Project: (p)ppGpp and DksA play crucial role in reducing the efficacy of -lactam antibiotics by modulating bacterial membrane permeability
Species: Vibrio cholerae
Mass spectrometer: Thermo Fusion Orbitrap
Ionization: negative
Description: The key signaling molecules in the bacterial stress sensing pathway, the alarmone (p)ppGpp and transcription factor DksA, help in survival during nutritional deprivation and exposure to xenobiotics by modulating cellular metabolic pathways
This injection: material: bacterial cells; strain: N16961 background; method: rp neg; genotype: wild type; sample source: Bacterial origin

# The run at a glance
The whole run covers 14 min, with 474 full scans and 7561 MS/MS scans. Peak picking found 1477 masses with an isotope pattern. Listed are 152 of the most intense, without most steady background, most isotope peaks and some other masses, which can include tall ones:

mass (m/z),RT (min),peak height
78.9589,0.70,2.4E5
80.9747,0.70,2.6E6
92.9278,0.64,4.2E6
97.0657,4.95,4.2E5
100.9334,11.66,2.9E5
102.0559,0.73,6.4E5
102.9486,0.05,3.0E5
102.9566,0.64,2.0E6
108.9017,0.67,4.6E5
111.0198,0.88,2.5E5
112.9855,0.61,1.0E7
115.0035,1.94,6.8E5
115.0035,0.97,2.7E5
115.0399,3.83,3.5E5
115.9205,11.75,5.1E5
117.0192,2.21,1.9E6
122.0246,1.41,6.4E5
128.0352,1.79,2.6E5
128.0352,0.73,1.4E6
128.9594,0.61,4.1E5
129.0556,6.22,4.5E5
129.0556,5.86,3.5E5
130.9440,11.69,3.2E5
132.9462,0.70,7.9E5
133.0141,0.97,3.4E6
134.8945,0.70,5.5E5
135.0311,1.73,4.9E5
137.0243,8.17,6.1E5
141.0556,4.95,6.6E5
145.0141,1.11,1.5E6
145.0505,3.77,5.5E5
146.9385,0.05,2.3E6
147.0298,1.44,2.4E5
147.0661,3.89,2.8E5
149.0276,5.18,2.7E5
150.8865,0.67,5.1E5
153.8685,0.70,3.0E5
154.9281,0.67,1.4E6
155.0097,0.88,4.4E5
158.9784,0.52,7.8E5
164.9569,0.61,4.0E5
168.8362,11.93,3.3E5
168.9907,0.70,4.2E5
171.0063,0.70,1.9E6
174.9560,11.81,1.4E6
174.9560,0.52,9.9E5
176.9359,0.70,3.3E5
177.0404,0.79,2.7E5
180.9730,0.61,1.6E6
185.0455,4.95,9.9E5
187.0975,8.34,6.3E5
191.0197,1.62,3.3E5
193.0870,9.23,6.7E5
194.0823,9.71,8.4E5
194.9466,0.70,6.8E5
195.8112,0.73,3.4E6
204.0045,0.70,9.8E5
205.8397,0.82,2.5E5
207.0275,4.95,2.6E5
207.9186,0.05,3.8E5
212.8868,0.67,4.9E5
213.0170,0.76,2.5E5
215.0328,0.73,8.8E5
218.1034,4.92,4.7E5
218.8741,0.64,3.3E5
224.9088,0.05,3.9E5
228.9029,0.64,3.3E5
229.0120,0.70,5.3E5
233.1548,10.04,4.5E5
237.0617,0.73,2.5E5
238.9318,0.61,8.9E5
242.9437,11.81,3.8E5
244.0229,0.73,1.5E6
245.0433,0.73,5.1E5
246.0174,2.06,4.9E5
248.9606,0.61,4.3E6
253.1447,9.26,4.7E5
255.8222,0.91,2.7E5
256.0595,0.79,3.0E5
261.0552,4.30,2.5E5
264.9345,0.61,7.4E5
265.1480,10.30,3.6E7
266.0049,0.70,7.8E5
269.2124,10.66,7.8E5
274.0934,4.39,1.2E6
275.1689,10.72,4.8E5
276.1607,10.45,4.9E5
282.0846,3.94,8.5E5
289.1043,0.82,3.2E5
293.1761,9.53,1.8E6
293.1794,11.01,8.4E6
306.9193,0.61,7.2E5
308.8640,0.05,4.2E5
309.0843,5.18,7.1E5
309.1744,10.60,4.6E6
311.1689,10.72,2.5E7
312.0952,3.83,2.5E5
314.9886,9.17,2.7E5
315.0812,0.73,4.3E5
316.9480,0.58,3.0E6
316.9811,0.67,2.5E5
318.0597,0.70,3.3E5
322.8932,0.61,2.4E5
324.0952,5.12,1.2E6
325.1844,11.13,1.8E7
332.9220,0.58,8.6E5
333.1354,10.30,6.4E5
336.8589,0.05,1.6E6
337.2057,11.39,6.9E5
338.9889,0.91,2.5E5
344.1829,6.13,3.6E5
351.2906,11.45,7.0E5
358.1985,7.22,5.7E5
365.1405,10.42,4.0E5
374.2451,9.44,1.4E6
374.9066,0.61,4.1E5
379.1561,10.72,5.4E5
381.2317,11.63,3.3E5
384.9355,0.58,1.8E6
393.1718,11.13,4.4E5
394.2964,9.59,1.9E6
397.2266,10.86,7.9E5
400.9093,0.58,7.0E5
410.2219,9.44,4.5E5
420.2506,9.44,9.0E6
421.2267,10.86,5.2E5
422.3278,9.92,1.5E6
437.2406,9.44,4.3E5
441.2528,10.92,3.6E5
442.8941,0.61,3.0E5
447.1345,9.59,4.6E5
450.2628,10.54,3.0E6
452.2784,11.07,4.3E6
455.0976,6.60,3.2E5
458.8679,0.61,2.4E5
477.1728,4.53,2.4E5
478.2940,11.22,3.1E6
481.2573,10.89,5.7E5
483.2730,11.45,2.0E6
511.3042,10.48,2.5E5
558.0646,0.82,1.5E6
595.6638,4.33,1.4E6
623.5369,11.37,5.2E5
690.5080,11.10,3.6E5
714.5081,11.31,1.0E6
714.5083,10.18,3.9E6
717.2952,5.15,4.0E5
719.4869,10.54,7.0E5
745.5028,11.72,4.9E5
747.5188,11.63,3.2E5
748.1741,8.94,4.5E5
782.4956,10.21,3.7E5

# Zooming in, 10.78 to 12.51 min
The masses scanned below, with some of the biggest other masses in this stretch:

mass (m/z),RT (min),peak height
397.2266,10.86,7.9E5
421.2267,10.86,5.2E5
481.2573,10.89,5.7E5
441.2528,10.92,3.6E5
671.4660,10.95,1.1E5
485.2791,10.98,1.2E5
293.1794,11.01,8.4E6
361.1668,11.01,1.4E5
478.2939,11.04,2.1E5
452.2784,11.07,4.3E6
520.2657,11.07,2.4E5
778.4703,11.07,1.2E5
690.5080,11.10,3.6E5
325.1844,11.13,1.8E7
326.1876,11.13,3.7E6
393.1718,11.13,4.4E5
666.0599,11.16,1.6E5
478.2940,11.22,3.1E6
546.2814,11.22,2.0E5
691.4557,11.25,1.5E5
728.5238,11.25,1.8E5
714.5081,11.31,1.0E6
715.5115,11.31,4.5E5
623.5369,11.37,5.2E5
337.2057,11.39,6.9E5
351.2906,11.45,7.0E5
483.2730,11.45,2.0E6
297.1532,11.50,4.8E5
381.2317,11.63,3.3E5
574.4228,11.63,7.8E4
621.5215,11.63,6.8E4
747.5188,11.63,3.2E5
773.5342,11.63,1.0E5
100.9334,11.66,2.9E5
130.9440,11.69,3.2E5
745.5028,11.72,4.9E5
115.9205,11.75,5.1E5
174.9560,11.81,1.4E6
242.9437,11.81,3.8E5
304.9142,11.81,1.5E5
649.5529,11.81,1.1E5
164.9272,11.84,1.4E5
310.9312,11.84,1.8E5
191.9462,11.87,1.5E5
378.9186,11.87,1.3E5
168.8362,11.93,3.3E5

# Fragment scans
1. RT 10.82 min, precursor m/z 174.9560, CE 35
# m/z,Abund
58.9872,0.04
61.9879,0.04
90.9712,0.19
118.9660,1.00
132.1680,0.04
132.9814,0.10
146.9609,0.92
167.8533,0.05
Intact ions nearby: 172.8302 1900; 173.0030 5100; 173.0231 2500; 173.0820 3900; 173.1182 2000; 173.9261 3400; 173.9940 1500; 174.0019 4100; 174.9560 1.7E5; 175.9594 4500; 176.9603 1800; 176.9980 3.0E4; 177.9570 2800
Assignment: Probably not a sample metabolite as such: calcium adduct ion, CaC3H3O6-. Confidence 0.89.

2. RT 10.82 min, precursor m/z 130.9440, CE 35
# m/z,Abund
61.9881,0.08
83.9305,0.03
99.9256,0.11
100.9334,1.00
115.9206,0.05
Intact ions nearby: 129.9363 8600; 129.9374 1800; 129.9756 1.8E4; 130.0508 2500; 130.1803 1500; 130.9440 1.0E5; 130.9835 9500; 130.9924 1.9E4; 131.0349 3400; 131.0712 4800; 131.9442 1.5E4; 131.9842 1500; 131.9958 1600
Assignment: Reads as inorganic or metal-containing ion. Confidence 0.80.

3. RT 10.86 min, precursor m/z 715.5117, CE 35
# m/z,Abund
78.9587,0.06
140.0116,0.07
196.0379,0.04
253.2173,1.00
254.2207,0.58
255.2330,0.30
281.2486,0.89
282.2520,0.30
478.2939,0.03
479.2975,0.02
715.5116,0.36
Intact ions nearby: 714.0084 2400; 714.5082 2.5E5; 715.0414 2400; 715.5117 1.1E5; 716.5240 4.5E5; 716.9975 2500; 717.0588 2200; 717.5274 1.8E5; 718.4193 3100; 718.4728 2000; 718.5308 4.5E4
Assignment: [M-H]- of PE 34:2, C39H74NO8P. What was isolated is the M+1 isotope of that ion. Confidence 0.91.

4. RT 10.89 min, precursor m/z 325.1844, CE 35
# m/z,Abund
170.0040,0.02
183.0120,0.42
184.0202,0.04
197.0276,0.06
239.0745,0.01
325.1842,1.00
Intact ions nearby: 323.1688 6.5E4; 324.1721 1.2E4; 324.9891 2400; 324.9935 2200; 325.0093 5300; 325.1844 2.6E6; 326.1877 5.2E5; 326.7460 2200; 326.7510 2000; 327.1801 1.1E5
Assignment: Tentatively 4-dodecan-6-ylbenzenesulfonic acid, CCCCCCC(CCCCC)c1ccc(S(=O)(=O)O)cc1 or a related isomer (C18H30O3S, [M-H]-). Confidence 0.52.
Assigned peaks: m/z 183.0120 C8H7O3S- | m/z 184.0202 C8H8O3S-• | m/z 197.0276 C9H9O3S- | m/z 325.1842 precursor

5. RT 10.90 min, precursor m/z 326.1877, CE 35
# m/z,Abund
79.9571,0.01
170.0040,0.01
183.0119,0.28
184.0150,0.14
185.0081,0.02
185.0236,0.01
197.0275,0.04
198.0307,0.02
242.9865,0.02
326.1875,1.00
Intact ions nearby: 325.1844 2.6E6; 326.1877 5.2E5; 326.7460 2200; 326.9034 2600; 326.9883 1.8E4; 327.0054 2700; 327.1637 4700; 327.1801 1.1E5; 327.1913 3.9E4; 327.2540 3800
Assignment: Tentatively 4-dodecan-6-ylbenzenesulfonic acid, CCCCCCC(CCCCC)c1ccc(S(=O)(=O)O)cc1 or a related isomer (C18H30O3S, [M-H]-). What was isolated is the M+1 isotope of that ion. Confidence 0.51.

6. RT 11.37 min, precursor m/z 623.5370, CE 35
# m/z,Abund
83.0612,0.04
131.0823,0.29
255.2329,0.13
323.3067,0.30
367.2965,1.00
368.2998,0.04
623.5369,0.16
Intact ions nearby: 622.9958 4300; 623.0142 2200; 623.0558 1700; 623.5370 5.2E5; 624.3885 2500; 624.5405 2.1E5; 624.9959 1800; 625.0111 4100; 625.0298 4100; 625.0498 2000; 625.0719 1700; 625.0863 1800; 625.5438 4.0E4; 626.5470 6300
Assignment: Composition C37H71N2O5-; not identified further. Confidence 1.00.
Assigned peaks: m/z 131.0823 C5H11N2O2- | m/z 255.2329 C16H31O2- | m/z 323.3067 C20H39N2O- | m/z 367.2965 C21H39N2O3- | m/z 623.5369 precursor

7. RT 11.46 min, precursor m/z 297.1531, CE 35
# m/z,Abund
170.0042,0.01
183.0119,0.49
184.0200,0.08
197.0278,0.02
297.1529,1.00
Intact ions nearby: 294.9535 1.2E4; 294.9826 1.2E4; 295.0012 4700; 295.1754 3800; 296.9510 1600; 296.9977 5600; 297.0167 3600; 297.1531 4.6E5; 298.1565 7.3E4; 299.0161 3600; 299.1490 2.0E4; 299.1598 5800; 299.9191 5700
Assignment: Ion C16H25O3S-, likely [M-H]- of C16H26O3S; structure open. Confidence 1.00.
Assigned peaks: m/z 183.0119 C8H7O3S- | m/z 184.0200 C8H8O3S-• | m/z 297.1529 precursor
Possible structures for C16H26O3S [M-H]- (probability): 4-decan-3-ylbenzenesulfonic acid, CCCCCCCC(CC)c1ccc(S(=O)(=O)O)cc1: 0.19 | 4-decan-2-ylbenzenesulfonic acid, CCCCCCCCC(C)c1ccc(S(=O)(=O)O)cc1: 0.07 | 4-decylbenzenesulfonic acid, CCCCCCCCCCc1ccc(S(=O)(=O)O)cc1: 0.05 | 4-decan-5-ylbenzenesulfonic acid, CCCCCC(CCCC)c1ccc(S(=O)(=O)O)cc1: 0.04 | C10-LAS, CCCCCCC(CCC)c1ccc(S(=O)(=O)O)cc1: 0.04 | not listed: 0.61

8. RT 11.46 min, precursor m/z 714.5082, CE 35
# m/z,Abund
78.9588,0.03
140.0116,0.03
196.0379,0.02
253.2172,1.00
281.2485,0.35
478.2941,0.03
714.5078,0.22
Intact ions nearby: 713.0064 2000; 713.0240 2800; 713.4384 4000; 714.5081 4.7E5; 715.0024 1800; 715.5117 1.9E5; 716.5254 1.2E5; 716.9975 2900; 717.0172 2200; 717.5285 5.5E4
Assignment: The fragments point to phosphatidylethanolamine: PE 16:1_18:1, C39H74NO8P, [M-H]-.
Assigned peaks: m/z 253.2172 C16H29O2- | m/z 281.2485 C18H33O2- | m/z 714.5078 precursor

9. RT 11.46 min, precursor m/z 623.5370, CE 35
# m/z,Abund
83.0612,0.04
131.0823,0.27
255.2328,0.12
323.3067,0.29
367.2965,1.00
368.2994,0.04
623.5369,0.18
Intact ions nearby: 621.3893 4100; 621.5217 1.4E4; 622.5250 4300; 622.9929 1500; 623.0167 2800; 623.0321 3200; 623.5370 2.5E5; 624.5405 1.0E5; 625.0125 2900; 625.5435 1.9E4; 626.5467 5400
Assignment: Composition C37H71N2O5-; not identified further. Confidence 1.00.
Assigned peaks: m/z 131.0823 C5H11N2O2- | m/z 255.2328 C16H31O2- | m/z 323.3067 C20H39N2O- | m/z 367.2965 C21H39N2O3- | m/z 623.5369 precursor

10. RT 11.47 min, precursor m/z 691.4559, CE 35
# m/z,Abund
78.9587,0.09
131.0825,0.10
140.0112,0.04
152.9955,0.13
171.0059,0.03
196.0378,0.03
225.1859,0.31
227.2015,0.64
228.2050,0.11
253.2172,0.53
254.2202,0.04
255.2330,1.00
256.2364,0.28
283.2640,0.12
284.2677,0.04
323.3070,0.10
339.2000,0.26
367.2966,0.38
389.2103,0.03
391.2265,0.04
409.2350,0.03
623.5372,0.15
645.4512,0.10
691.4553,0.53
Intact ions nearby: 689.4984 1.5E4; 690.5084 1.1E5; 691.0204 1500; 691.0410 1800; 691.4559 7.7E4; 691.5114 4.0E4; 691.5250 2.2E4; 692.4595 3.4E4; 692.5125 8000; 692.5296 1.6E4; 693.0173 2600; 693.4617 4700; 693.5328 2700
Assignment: phosphatidylglycerol (or its isomer BMP); PG 30:1; C36H69O10P; [M-H]-.
Assigned peaks: m/z 78.9587 O3P- | m/z 152.9955 C3H6O5P- | m/z 225.1859 C14H25O2- | m/z 227.2015 C14H27O2- | m/z 253.2172 C16H29O2- | m/z 255.2330 C16H31O2- | m/z 283.2640 C18H35O2- | m/z 645.4512 C35H66O8P- (loss of CH2O2) | m/z 691.4553 precursor

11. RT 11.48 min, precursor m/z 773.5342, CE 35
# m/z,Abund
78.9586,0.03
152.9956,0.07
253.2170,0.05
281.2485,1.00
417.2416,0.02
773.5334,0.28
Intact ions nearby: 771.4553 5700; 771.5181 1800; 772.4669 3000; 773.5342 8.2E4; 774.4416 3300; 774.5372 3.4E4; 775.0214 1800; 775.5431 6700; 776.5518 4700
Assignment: Lipid: PG 18:1_18:1 (C42H79O10P, [M-H]-).
Assigned peaks: m/z 152.9956 C3H6O5P- | m/z 253.2170 C16H29O2- | m/z 281.2485 C18H33O2- | m/z 773.5334 precursor

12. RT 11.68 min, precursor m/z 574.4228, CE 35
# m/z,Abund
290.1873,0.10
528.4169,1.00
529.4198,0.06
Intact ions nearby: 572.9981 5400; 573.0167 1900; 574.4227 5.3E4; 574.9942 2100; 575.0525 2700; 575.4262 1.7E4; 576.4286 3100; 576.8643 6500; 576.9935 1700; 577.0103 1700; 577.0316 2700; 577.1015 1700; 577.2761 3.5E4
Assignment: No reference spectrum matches. Ranked ion formulas (unconfirmed): C33H56N3O5-, score 0.87. If C33H56N3O5-: assigned ions: 528.4169 C32H54N3O3-, 290.1873 C16H24N3O2-. Neutral losses: CH2O2 to 528.4169.

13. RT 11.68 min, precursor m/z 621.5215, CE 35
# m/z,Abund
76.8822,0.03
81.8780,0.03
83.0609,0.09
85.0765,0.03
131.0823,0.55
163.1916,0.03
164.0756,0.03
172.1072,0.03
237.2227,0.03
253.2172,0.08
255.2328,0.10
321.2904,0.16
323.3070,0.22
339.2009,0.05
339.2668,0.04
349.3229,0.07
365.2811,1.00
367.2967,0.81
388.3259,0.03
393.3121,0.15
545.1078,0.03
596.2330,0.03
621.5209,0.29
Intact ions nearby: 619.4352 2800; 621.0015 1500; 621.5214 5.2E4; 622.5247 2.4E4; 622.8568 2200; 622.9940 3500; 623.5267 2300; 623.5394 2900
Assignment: Ion C37H69N2O5-, likely [M-H]- of C37H70N2O5; structure open. Confidence 0.99.
Assigned peaks: m/z 83.0609 C4H7N2- | m/z 131.0823 C5H11N2O2- | m/z 253.2172 C16H29O2- | m/z 255.2328 C16H31O2- | m/z 321.2904 C20H37N2O- | m/z 323.3070 C20H39N2O- | m/z 349.3229 C22H41N2O- | m/z 365.2811 C21H37N2O3- | m/z 367.2967 C21H39N2O3- | m/z 393.3121 C23H41N2O3- | m/z 621.5209 precursor
Possible structures for C37H70N2O5 [M-H]- (probability): CCCCCCC=CCCCCCCCC(=O)OC(CCCCCCCC)CCCCCCC(=O)NC(CCCN)C(=O)O: 0.44 | CCCCCCC=CCCCCCCCC(=O)OC(CCCCCCCCCCCCC)CC(=O)NC(CCCN)C(=O)O (in silico): 0.06 | not listed: 0.50

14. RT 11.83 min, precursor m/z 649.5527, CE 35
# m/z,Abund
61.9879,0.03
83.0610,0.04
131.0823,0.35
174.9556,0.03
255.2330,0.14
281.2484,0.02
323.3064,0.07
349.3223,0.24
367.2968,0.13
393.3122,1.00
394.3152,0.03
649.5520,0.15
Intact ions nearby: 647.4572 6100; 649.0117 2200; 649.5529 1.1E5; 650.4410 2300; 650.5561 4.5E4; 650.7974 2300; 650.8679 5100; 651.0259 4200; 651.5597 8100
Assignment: Tentatively CCCCCCCCC=CC(CCCCCCC(=O)NC(CCCN)C(=O)O)OC(=O)CCCCCCCCCCCCCCC or a related isomer (C39H74N2O5, [M-H]-). Confidence 0.52. Class: Carboxylic acids and derivatives.
Assigned peaks: m/z 131.0823 C5H11N2O2- | m/z 255.2330 C16H31O2- | m/z 323.3064 C20H39N2O- | m/z 349.3223 C22H41N2O- | m/z 367.2968 C21H39N2O3- | m/z 393.3122 C23H41N2O3- | m/z 649.5520 precursor
Possible structures for C39H74N2O5 [M-H]- (probability): CCCCCCCCC=CC(CCCCCCC(=O)NC(CCCN)C(=O)O)OC(=O)CCCCCCCCCCCCCCC: 0.39 | not listed: 0.61

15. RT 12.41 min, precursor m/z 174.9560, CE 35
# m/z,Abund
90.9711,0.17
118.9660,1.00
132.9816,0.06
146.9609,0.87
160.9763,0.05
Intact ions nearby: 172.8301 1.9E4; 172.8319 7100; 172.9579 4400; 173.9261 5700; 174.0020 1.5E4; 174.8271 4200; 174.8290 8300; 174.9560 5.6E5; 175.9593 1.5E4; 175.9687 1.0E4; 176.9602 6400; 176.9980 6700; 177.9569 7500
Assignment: Probably not a sample metabolite as such: calcium adduct ion, CaC3H3O6-. Confidence 0.89.

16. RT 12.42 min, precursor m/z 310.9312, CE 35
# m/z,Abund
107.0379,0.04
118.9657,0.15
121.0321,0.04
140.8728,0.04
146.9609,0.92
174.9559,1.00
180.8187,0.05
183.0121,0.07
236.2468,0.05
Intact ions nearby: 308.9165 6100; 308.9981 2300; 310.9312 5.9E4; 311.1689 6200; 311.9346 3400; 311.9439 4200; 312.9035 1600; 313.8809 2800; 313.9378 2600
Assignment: Reads as inorganic or metal-containing ion. Confidence 0.80.

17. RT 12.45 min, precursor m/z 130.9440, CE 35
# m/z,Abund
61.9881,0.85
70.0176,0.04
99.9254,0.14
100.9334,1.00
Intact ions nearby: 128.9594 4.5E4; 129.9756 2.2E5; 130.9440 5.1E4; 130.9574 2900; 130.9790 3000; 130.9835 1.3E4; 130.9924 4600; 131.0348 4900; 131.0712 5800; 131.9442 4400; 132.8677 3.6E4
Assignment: Reads as inorganic or metal-containing ion. Confidence 0.80.

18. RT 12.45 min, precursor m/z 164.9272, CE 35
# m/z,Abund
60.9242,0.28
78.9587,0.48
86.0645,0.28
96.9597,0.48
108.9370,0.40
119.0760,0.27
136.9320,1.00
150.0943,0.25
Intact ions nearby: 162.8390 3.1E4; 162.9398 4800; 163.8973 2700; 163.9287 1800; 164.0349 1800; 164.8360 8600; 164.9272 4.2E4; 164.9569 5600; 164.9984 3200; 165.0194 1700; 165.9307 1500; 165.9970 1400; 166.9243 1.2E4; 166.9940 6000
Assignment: Reads as inorganic or metal-containing ion. Confidence 0.80.

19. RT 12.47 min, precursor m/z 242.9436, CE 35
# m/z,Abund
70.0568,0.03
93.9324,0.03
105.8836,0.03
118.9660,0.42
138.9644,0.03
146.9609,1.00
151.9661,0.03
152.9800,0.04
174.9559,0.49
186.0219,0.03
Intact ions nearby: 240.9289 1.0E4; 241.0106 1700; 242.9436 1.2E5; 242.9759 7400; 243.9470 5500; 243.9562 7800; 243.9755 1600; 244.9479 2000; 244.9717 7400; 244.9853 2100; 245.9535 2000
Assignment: Reads as inorganic or metal-containing ion. A better scan would help confirm this. Confidence 0.78.

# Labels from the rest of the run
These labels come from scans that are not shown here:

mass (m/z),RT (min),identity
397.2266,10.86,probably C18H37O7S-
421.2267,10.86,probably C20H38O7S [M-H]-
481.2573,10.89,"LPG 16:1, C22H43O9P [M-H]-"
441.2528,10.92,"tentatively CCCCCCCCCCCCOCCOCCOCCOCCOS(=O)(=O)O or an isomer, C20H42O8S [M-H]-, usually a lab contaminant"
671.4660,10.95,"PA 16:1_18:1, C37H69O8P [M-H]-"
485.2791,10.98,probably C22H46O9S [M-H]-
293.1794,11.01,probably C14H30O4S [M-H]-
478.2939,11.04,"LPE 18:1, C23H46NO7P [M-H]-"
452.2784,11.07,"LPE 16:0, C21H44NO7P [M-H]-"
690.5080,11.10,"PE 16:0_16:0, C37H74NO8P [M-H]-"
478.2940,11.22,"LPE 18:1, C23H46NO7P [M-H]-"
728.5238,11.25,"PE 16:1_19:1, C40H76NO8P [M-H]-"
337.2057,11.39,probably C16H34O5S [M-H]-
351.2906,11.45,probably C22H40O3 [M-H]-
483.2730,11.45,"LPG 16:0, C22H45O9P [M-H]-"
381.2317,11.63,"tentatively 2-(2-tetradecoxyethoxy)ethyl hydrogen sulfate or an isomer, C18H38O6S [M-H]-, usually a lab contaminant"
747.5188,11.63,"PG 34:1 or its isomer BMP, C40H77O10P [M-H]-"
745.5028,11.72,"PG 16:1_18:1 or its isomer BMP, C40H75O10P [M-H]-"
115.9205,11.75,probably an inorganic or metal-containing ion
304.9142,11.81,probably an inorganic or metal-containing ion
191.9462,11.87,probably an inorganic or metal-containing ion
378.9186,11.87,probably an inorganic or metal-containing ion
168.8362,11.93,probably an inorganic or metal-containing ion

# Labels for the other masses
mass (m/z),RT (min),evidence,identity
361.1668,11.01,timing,probably [M-H+HCOONa]- of the molecule that gives 293.1794 (C14H30O4S)
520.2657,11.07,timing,probably [M-H+HCOONa]- of the molecule that gives 452.2784 (LPE 16:0)
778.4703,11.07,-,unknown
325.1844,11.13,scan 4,"tentatively 4-dodecan-6-ylbenzenesulfonic acid or an isomer, C18H30O3S [M-H]-, usually a lab contaminant"
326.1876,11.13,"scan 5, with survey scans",probably an isotope peak of 325.1844
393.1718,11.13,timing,"probably [M-H+HCOONa]- of the molecule that gives 325.1844 (tentatively 4-dodecan-6-ylbenzenesulfonic acid or an isomer), usually a lab contaminant"
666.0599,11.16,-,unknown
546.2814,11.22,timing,probably [M-H+HCOONa]- of the molecule that gives 478.2940 (LPE 18:1)
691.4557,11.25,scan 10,"PG 30:1 or its isomer BMP, C36H69O10P [M-H]-"
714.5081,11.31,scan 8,"PE 16:1_18:1, C39H74NO8P [M-H]-"
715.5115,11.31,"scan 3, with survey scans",probably an isotope peak of 714.5081
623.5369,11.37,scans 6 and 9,C37H71N2O5-
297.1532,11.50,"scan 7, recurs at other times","probably C16H26O3S [M-H]- (perhaps background, or a peak's tail)"
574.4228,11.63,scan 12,unknown
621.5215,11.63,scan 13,probably C37H70N2O5 [M-H]-
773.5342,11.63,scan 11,"PG 18:1_18:1 or its isomer BMP, C42H79O10P [M-H]-"
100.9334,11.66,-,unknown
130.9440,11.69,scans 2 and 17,probably an inorganic or metal-containing ion
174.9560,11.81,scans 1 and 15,probably a calcium adduct ion
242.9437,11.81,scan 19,probably an inorganic or metal-containing ion
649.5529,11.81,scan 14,"tentatively CCCCCCCCC=CC(CCCCCCC(=O)NC(CCCN)C(=O)O)OC(=O)CCCCCCCCCCCCCCC or an isomer, C39H74N2O5 [M-H]-"
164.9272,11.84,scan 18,probably an inorganic or metal-containing ion
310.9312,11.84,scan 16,probably an inorganic or metal-containing ion

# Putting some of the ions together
- At 11.01 min, 2 masses probably come from one molecule, C14H30O4S: 293.1794 [M-H]- and 361.1668 [M-H+HCOONa]-.
- At 11.07 min, 2 masses probably come from one molecule, LPE 16:0 (C21H44NO7P): 452.2784 [M-H]- and 520.2657 [M-H+HCOONa]-.
- At 11.13 min, 2 masses probably come from one molecule, tentatively 4-dodecan-6-ylbenzenesulfonic acid or an isomer (C18H30O3S), usually a lab contaminant: 325.1844 [M-H]- and 393.1718 [M-H+HCOONa]-.
- At 11.22 min, 2 masses probably come from one molecule, LPE 18:1 (C23H46NO7P): 478.2940 [M-H]- and 546.2814 [M-H+HCOONa]-.